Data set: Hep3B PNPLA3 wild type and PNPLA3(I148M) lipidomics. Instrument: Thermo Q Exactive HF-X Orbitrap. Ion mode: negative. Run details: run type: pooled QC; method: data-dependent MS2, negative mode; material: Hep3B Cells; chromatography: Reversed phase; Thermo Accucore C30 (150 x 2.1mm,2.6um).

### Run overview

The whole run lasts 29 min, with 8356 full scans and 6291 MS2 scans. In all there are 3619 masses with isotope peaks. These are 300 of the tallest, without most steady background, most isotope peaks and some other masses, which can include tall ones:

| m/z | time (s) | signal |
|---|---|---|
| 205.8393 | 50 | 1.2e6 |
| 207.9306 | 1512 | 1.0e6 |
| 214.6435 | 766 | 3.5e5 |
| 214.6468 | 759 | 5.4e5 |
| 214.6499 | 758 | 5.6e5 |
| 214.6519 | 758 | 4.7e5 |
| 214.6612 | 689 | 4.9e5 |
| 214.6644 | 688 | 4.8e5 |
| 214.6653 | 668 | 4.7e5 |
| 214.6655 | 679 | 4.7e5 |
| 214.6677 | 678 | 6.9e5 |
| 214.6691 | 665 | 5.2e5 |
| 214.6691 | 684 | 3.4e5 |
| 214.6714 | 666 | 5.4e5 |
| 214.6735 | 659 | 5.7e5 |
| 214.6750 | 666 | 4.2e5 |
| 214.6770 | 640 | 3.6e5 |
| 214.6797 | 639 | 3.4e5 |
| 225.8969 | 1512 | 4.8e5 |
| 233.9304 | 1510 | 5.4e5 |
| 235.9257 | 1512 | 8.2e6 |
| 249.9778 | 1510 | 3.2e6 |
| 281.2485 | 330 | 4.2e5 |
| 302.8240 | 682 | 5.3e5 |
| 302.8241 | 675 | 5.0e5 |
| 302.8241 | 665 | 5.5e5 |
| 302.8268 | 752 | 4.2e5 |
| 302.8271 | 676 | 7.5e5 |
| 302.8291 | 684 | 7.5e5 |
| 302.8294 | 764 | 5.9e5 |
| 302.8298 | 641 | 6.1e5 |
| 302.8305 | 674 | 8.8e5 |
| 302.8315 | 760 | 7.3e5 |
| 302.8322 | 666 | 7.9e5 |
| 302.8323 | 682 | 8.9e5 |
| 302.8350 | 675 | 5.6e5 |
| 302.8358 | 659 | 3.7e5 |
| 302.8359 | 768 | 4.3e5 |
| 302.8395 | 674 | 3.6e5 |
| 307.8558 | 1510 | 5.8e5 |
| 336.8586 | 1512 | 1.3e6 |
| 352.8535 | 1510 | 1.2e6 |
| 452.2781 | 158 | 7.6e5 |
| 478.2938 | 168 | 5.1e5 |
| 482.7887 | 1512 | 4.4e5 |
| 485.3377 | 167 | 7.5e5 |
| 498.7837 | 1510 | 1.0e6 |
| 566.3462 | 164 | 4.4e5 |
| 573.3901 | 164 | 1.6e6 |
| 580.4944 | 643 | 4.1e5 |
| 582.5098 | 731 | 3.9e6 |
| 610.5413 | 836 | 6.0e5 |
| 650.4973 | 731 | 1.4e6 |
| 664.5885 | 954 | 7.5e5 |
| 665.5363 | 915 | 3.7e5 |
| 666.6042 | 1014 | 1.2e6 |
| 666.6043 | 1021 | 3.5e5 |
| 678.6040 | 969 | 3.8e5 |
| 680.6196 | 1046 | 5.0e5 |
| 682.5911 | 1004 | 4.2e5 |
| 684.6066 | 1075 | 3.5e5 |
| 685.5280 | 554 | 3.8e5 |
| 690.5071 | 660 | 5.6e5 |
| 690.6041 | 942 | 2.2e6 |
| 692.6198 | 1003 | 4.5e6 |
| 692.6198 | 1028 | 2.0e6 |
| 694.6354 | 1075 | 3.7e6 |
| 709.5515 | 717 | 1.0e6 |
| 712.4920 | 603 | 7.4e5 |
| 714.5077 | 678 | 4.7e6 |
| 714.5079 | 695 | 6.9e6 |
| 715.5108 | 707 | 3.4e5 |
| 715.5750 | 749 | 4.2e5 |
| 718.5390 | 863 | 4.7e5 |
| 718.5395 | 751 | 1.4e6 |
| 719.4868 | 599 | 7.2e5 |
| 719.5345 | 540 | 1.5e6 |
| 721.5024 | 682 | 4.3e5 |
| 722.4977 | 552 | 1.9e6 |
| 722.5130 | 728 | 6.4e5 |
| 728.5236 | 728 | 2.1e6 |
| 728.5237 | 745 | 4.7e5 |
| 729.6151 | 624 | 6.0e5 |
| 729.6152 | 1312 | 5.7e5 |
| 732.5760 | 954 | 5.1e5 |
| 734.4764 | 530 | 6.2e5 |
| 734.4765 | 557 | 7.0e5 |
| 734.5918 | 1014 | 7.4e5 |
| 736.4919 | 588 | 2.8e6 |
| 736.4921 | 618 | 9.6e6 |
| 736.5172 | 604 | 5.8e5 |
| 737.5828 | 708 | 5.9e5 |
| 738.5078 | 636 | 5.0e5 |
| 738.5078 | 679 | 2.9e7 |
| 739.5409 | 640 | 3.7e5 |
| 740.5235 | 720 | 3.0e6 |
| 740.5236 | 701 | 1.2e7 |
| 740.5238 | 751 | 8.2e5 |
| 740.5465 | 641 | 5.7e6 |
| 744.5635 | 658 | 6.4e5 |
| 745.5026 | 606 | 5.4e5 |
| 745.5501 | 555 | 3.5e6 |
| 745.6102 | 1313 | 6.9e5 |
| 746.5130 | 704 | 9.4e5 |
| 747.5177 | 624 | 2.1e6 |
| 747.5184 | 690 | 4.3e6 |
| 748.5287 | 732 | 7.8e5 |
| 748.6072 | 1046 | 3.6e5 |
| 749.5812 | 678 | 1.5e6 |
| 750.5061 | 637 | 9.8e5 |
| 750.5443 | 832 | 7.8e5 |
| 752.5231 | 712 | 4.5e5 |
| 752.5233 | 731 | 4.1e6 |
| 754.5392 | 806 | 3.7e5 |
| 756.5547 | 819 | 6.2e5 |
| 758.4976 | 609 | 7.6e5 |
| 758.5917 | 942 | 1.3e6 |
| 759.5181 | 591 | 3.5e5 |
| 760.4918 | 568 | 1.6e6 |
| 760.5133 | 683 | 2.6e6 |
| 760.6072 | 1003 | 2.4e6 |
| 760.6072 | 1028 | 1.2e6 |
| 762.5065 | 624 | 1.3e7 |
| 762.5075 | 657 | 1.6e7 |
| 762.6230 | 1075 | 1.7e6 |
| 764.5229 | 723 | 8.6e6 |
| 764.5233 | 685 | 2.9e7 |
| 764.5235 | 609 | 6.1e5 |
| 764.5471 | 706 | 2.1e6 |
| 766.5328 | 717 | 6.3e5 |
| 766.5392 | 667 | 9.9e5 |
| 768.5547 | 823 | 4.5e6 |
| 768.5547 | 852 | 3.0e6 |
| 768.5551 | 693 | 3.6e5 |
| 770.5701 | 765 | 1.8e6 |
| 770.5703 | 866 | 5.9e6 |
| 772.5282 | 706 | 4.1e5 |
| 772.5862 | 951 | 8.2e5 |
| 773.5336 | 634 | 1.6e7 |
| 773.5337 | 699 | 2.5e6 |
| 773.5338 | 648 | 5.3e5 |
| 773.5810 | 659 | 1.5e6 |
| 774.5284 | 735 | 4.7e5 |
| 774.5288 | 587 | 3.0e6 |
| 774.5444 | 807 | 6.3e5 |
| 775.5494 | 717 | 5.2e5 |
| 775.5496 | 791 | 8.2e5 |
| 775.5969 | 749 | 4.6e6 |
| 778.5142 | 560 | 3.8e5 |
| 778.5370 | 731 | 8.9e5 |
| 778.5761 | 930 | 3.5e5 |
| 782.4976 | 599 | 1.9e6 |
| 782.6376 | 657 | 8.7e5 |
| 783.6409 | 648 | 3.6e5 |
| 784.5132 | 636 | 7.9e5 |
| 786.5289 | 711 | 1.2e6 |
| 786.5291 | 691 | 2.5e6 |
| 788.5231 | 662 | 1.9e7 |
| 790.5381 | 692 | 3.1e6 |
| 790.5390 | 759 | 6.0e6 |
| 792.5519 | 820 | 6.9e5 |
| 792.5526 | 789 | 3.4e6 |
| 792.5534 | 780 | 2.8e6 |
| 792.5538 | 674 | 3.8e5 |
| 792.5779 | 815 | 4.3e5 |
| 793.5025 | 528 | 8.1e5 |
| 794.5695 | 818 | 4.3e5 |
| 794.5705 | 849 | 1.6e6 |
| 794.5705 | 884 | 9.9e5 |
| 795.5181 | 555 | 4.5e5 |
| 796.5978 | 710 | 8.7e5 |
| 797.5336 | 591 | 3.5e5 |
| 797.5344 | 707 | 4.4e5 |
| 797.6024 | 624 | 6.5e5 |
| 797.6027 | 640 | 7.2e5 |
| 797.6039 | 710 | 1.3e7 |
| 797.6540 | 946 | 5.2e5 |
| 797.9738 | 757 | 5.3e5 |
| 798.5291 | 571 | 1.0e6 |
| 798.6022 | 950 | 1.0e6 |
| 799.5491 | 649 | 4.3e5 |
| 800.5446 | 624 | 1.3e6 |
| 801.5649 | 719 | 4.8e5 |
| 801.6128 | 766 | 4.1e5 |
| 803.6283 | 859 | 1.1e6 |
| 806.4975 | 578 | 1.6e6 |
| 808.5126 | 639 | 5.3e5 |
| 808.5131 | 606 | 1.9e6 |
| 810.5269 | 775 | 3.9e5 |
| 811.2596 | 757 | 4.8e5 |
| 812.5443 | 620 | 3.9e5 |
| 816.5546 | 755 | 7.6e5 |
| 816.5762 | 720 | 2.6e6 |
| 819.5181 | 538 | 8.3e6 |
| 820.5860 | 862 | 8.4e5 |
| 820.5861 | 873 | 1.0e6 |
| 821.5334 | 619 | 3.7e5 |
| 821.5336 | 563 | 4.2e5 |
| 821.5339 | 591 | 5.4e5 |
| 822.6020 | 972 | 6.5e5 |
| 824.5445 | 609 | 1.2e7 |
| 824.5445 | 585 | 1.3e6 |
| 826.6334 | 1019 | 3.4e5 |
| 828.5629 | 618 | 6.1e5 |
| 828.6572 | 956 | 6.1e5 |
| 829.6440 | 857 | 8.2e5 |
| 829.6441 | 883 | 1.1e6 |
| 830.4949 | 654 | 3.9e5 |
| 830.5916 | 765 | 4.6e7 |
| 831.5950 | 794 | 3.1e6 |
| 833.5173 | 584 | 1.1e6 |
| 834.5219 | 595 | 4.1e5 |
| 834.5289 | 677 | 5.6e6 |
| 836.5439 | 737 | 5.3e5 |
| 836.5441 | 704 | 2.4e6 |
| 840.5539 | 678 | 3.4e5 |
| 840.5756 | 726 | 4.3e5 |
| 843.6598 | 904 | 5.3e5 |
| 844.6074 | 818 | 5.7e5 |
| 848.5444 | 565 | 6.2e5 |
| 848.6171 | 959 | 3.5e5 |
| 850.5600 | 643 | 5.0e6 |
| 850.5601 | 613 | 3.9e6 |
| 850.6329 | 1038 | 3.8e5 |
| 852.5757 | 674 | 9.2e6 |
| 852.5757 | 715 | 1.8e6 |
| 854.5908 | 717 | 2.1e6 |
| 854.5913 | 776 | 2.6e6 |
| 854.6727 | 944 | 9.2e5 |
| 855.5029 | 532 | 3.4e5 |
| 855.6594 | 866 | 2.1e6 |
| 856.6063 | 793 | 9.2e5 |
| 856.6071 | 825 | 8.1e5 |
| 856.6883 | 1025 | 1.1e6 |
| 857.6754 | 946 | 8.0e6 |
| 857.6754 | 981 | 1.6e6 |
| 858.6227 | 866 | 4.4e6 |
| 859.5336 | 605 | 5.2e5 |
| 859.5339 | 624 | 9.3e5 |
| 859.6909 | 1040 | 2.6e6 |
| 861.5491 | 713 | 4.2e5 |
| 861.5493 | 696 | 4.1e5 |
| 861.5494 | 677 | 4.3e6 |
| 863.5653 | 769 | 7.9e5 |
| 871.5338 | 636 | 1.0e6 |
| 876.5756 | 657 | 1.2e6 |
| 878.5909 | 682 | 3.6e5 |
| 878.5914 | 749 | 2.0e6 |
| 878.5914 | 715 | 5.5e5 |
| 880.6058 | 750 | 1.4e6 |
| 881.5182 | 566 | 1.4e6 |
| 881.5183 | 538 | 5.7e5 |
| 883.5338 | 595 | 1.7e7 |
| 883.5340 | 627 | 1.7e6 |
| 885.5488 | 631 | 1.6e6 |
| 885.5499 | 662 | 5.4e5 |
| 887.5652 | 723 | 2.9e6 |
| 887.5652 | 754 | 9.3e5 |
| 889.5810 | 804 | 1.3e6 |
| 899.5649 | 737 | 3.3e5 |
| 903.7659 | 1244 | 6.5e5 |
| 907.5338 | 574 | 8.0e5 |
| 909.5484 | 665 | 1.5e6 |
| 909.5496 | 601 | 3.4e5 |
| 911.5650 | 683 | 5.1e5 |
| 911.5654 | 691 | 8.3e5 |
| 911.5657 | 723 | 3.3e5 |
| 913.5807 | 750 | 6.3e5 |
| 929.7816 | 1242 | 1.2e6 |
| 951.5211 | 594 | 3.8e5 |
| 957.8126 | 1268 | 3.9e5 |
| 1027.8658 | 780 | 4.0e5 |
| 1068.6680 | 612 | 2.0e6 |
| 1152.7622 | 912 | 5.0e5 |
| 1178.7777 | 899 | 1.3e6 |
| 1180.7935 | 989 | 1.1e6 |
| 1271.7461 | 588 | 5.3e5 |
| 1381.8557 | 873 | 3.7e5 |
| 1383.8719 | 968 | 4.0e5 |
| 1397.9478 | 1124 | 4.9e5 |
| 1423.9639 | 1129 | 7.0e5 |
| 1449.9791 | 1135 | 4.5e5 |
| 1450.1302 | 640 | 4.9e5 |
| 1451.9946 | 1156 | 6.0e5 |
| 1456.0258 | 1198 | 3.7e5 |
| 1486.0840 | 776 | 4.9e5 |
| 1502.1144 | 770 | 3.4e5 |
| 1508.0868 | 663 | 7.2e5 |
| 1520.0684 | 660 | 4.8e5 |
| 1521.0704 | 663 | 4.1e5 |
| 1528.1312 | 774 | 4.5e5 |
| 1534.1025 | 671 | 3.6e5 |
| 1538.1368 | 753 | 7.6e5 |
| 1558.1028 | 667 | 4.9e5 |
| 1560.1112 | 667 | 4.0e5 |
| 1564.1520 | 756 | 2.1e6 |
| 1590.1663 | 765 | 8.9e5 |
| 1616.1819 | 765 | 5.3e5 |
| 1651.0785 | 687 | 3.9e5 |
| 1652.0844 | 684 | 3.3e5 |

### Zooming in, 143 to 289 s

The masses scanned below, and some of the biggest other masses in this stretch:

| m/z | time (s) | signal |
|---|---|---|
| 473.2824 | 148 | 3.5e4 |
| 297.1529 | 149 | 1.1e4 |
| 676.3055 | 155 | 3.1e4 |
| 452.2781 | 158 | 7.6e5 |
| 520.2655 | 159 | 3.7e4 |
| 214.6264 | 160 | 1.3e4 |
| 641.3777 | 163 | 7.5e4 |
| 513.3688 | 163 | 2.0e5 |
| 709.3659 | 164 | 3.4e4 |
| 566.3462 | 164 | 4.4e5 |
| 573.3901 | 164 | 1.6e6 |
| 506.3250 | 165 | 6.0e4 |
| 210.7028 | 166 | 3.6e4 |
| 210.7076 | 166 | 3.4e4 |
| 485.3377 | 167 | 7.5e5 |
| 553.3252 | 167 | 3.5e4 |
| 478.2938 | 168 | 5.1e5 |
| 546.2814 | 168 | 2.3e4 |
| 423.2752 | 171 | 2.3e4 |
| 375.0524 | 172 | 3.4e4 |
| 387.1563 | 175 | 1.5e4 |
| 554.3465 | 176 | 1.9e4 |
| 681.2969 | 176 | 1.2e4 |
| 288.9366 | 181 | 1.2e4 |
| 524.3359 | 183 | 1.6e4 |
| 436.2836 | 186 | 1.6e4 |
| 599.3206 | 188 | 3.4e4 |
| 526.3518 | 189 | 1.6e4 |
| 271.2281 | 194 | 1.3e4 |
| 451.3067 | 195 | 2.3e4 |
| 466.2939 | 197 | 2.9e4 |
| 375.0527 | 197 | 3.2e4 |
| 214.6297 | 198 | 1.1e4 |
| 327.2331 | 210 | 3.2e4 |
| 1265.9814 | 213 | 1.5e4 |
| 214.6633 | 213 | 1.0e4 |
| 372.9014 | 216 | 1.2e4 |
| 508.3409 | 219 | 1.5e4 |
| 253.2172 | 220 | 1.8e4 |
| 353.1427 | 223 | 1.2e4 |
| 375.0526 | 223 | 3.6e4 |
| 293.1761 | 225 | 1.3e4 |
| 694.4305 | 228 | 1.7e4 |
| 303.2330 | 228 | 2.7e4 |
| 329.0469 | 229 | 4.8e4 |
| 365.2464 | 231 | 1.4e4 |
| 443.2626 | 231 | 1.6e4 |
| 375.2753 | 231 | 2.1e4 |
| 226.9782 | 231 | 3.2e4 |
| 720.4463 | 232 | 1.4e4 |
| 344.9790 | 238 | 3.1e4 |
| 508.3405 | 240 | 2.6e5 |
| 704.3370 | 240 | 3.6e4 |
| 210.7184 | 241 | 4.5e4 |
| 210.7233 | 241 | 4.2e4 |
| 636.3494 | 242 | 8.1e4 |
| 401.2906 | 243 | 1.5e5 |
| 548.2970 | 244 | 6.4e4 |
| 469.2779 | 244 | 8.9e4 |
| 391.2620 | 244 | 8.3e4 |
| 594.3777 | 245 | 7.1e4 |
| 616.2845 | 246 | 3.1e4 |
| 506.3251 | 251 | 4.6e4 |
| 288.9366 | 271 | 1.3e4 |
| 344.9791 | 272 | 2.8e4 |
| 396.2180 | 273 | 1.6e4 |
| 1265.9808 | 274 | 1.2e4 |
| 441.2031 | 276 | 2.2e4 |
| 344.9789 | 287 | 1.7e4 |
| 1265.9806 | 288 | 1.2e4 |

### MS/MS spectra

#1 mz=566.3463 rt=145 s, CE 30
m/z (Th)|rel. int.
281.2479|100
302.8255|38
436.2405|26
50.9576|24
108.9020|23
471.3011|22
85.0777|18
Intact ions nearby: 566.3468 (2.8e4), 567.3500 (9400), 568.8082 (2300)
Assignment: A weak lead: LPC 18:1, C26H52NO7P, [M+HCOO]-.

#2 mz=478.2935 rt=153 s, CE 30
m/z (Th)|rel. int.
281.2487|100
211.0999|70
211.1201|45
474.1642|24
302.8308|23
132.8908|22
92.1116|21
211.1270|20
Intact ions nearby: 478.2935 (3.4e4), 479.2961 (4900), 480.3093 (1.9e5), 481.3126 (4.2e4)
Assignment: A weak lead: LPE 18:1, C23H46NO7P, [M-H]-. (p = 0.63).
Peak assignments:
  m/z 211.0999 C14H13NO-•
  m/z 281.2487 C18H33O2-

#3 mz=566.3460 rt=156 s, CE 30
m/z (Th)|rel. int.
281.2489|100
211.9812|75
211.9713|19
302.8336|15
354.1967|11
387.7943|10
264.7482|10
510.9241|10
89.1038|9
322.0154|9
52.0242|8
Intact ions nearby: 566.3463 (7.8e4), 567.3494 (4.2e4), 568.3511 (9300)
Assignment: A weak lead: LPC 18:1, C26H52NO7P, [M+HCOO]-.

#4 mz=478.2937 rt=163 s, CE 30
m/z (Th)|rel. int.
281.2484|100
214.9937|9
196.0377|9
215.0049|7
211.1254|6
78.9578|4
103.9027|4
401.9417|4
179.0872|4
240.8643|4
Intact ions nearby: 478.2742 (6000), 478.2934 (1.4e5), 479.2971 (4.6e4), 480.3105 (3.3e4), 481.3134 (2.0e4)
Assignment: Level 3: LPE 18:1 | C23H46NO7P | [M-H]-. The chain is known only by its carbons and double bonds.
Peak assignments:
  m/z 179.0872 C14H11-
  m/z 196.0377 C5H11NO5P-
  m/z 281.2484 C18H33O2-

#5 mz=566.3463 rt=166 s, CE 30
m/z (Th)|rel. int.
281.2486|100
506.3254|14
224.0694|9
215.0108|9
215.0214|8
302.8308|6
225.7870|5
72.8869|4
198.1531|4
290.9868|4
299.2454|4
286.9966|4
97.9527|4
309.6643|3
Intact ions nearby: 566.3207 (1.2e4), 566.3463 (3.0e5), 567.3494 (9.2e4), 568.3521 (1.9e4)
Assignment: lysophosphatidylcholine; LPC 18:1; C26H52NO7P; [M+HCOO]-.
Peak assignments:
  m/z 215.0108 C8H8O5P-
  m/z 224.0694 C7H15NO5P-
  m/z 281.2486 C18H33O2-
  m/z 506.3254 C25H49NO7P-

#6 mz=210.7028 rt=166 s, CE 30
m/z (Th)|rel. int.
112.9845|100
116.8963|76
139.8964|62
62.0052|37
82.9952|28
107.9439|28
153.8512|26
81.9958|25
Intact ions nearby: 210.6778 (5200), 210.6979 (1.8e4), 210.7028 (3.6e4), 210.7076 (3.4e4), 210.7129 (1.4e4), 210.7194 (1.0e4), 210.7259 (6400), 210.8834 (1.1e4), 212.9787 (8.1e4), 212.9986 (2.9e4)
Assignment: Reads as inorganic or metal-containing ion. (p = 0.65) The spectrum may be mixed.

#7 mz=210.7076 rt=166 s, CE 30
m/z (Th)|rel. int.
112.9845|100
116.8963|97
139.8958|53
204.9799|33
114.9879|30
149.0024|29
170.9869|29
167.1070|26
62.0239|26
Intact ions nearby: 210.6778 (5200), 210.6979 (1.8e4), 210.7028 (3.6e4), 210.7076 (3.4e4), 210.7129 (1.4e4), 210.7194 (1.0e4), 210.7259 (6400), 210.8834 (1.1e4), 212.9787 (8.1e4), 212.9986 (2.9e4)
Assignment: Reads as inorganic or metal-containing ion. (p = 0.65) The spectrum may be mixed.

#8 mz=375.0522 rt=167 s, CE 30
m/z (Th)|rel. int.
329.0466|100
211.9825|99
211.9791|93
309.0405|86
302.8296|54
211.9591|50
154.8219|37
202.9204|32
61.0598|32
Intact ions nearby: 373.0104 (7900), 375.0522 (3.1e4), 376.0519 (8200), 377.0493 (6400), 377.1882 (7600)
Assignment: Reads as inorganic or metal-containing ion. (p = 0.65)

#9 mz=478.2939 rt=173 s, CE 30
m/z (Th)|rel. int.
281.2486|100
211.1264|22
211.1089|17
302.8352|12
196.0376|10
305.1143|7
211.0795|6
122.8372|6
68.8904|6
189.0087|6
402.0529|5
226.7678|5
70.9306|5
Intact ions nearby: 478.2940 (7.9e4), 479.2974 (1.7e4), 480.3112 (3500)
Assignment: Level 3: LPE 18:1 | C23H46NO7P | [M-H]-.
Peak assignments:
  m/z 196.0376 C5H11NO5P-
  m/z 281.2486 C18H33O2-

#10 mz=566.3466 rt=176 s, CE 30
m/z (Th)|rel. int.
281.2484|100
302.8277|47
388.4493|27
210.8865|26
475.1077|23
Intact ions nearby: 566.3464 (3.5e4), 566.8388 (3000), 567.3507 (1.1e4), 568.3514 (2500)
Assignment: Likely the lipid LPC 18:1 (C26H52NO7P, [M+HCOO]-). Some main peaks are unassigned, so the spectrum may be mixed.

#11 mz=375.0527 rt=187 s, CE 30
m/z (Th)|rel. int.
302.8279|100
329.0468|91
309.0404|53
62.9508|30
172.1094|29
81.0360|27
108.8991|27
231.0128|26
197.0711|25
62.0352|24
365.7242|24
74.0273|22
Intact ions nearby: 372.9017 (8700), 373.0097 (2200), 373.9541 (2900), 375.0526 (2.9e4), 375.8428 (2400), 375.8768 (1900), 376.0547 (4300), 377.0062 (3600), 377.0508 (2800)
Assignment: Precursor loses CH2O2 to 329.0468.

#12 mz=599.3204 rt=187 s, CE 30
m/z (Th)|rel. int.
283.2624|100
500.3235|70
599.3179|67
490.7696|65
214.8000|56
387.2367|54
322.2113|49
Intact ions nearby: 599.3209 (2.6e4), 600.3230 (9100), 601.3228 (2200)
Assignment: Ion formula probably C27H52O12P-.

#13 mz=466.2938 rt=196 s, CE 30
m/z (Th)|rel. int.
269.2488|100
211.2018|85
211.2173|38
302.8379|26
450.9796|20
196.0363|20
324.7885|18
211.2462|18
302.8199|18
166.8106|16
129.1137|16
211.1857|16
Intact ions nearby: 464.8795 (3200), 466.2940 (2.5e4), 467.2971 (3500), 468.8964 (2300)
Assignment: A weak lead: LPE 17:0, C22H46NO7P, [M-H]-. Some main peaks are unassigned, so the spectrum may be mixed.

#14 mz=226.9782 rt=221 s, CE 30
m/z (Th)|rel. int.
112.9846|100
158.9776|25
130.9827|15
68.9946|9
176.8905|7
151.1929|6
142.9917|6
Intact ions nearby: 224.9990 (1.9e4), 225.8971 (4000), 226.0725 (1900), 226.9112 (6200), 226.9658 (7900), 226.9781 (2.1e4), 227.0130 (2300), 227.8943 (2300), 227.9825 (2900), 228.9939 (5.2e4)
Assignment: Reads as inorganic or metal-containing ion. (p = 0.80)

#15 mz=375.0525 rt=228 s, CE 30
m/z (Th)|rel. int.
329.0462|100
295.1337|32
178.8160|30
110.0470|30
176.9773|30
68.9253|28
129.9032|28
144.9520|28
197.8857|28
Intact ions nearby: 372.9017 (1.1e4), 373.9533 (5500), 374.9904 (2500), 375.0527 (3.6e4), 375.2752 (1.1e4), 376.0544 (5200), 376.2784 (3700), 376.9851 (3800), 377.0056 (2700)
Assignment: Reads as inorganic or metal-containing ion. (p = 0.65)

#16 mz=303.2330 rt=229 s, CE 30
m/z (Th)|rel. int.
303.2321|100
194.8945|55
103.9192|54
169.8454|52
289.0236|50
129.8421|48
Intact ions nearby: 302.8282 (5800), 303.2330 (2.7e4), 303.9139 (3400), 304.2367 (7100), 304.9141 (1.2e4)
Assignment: Ion formula probably C20H31O2-. Some main peaks are unassigned, so the spectrum may be mixed.

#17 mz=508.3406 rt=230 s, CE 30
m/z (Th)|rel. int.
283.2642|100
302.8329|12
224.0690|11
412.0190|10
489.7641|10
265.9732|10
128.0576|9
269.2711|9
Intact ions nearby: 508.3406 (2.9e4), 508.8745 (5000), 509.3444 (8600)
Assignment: Ion formula probably C25H51NO7P-. (p = 0.87). Class: Glycerophospholipids.
Peak assignments:
  m/z 224.0690 C7H15NO5P-
  m/z 283.2642 C18H35O2-

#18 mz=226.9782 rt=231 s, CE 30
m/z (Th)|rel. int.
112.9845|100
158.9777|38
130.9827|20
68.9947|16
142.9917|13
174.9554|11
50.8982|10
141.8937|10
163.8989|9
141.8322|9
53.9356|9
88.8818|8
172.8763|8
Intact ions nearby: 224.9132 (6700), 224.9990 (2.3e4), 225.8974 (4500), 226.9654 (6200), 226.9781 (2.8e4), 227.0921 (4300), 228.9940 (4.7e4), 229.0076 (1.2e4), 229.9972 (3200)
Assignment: Reads as inorganic or metal-containing ion. (p = 0.80)

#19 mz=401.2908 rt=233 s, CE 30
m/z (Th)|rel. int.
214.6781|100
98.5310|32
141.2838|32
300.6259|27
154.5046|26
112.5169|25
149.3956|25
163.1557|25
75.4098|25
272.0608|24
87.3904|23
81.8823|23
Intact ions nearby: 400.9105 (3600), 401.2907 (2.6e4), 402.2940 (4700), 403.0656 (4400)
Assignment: Ion formula probably C22H41O6-. Some main peaks are unassigned, so the spectrum may be mixed.

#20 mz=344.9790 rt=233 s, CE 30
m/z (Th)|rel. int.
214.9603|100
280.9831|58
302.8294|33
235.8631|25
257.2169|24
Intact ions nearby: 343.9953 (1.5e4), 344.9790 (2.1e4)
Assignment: Reads as inorganic or metal-containing ion. (p = 0.65)

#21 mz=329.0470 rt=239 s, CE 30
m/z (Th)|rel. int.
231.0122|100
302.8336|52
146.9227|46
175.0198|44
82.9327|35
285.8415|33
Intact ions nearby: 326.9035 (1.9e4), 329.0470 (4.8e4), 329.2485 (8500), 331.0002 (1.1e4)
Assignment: Reads as inorganic or metal-containing ion. (p = 0.65)

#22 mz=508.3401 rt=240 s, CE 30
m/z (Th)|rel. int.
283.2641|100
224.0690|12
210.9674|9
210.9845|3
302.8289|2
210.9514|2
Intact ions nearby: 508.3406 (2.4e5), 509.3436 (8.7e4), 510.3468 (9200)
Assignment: Ion C25H51NO7P-, likely [M-H]- of C25H52NO7P; structure open. (p = 0.96). Class: Glycerophospholipids.
Ranked candidates for C25H52NO7P [M-H]-:
  CCCCCCCCCCCCCCCCCC(=O)OCC(O)COP(=O)(O)OCCN(C)C, p=47%
  none of these, p=53%
Peak assignments:
  m/z 224.0690 C7H15NO5P-
  m/z 283.2641 C18H35O2-

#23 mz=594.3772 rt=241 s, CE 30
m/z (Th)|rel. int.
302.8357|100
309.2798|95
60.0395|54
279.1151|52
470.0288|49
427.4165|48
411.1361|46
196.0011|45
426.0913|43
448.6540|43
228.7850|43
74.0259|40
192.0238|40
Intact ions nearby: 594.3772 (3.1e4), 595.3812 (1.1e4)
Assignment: Ion formula probably C29H57NO9P-. Some main peaks are unassigned, so the spectrum may be mixed.

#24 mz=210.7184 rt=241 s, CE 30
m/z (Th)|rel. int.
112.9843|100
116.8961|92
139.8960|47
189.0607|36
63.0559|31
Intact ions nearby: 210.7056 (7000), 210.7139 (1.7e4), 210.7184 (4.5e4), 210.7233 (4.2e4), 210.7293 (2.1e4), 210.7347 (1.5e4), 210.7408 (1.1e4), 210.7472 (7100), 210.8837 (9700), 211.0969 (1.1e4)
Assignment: Reads as inorganic or metal-containing ion. (p = 0.65) The spectrum may be mixed.

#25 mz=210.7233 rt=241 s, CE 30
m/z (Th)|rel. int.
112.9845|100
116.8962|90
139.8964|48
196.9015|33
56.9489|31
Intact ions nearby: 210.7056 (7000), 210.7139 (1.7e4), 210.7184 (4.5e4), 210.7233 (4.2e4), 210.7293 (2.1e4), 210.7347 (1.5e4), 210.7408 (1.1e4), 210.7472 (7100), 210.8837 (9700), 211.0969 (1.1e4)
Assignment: Reads as inorganic or metal-containing ion. (p = 0.65) The spectrum may be mixed.

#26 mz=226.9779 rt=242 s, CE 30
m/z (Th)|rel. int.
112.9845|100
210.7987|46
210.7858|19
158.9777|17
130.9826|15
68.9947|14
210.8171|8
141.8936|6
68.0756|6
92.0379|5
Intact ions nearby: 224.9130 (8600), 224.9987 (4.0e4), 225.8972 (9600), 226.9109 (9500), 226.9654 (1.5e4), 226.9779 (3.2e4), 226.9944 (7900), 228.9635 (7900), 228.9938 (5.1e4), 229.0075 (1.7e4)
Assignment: Reads as inorganic or metal-containing ion. (p = 0.65)

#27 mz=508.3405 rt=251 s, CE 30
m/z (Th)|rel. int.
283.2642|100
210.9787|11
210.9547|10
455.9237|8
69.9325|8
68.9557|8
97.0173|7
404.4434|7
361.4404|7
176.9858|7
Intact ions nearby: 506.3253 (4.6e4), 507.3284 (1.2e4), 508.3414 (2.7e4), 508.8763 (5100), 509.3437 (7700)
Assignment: Ion formula probably C25H51NO7P-. (p = 0.57). Class: Glycerophospholipids.
Ranked candidates for C25H52NO7P [M-H]-:
  CCCCCCCCCCCCCCCCCC(=O)OCC(O)COP(=O)(O)OCCN(C)C, p=12%
  none of these, p=88%
Peak assignments:
  m/z 283.2642 C18H35O2-

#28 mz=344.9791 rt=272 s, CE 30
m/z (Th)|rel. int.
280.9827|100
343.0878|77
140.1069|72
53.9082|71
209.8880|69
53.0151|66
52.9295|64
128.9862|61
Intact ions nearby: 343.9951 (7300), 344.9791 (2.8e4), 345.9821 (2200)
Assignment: Reads as inorganic or metal-containing ion. (p = 0.65)

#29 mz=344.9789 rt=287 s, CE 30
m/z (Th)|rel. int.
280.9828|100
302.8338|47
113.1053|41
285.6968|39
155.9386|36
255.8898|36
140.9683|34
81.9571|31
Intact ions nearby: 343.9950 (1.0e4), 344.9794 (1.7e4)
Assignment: Reads as inorganic or metal-containing ion. (p = 0.65)

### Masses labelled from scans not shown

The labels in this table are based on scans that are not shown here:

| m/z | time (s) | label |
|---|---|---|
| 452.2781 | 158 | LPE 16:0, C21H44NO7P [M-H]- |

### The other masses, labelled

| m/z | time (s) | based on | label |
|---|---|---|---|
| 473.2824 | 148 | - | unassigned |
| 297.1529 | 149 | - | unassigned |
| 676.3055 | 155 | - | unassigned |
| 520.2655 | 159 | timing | probably [M-H+HCOONa]- of the molecule that gives 452.2781 (LPE 16:0) |
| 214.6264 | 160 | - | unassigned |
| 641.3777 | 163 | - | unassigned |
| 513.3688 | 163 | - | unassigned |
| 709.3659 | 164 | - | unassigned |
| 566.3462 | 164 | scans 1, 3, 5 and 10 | LPC 18:1, C26H52NO7P [M+HCOO]- |
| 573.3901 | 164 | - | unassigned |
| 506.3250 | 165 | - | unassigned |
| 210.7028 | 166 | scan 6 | probably an inorganic or metal-containing ion |
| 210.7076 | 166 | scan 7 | probably an inorganic or metal-containing ion |
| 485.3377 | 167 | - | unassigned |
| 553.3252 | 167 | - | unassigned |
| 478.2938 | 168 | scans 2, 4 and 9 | LPE 18:1, C23H46NO7P [M-H]- |
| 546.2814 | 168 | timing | probably [M-H+HCOONa]- of the molecule that gives 478.2938 (LPE 18:1) |
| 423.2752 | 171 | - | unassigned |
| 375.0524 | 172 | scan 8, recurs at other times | probably an inorganic or metal-containing ion (perhaps background, or a peak's tail) |
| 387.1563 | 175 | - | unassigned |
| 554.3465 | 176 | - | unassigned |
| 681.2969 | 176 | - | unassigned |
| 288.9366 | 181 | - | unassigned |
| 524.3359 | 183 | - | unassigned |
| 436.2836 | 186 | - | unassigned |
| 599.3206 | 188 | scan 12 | tentatively C27H52O12P- |
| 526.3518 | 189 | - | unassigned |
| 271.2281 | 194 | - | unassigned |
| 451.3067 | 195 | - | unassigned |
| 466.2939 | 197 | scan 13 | tentatively LPE 17:0, C22H46NO7P [M-H]- (the spectrum may be mixed) |
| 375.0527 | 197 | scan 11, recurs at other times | unassigned (perhaps background, or a peak's tail) |
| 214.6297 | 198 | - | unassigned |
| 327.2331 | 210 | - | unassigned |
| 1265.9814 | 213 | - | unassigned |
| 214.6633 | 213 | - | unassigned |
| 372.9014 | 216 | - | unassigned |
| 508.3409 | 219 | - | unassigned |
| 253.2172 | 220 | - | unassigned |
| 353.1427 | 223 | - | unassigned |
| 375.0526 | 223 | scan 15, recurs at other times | probably an inorganic or metal-containing ion (perhaps background, or a peak's tail) |
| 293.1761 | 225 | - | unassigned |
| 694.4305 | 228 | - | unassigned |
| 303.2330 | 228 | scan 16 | tentatively C20H31O2- (the spectrum may be mixed) |
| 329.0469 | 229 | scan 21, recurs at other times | probably an inorganic or metal-containing ion (perhaps background, or a peak's tail) |
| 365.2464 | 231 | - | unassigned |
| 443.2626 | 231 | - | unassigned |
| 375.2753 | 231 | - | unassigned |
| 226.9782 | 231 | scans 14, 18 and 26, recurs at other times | probably an inorganic or metal-containing ion (perhaps background, or a peak's tail) |
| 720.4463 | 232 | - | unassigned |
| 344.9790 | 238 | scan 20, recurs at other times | probably an inorganic or metal-containing ion (perhaps background, or a peak's tail) |
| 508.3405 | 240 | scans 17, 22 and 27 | probably C25H52NO7P [M-H]- |
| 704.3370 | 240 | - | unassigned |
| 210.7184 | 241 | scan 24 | probably an inorganic or metal-containing ion |
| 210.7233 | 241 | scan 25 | probably an inorganic or metal-containing ion |
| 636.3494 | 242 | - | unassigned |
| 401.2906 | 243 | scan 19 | tentatively C22H41O6- (the spectrum may be mixed), which with 391.2620 and 469.2779 fits [M+HCOO]- of C21H40O4 |
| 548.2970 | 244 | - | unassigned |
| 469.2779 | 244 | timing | probably [M+HCOO+HCOONa]- of the molecule that gives 401.2906 (tentatively C21H40O4) |
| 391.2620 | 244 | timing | probably [M+Cl]- of the molecule that gives 401.2906 (tentatively C21H40O4) |
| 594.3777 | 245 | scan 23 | tentatively C29H57NO9P- (the spectrum may be mixed) |
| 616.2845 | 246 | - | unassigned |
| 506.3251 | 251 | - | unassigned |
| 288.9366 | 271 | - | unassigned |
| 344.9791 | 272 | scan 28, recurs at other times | probably an inorganic or metal-containing ion (perhaps background, or a peak's tail) |
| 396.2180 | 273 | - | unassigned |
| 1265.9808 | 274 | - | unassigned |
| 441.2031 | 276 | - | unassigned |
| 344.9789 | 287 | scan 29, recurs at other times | probably an inorganic or metal-containing ion (perhaps background, or a peak's tail) |
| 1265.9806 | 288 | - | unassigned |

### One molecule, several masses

- At 158 s, 2 masses probably come from one molecule, LPE 16:0 (C21H44NO7P): 452.2781 [M-H]- and 520.2655 [M-H+HCOONa]-.
- At 168 s, 2 masses probably come from one molecule, LPE 18:1 (C23H46NO7P): 478.2938 [M-H]- and 546.2814 [M-H+HCOONa]-.
- At 243 s, 3 masses probably come from one molecule, C21H40O4: 401.2906 [M+HCOO]-, 391.2620 [M+Cl]- and 469.2779 [M+HCOO+HCOONa]-.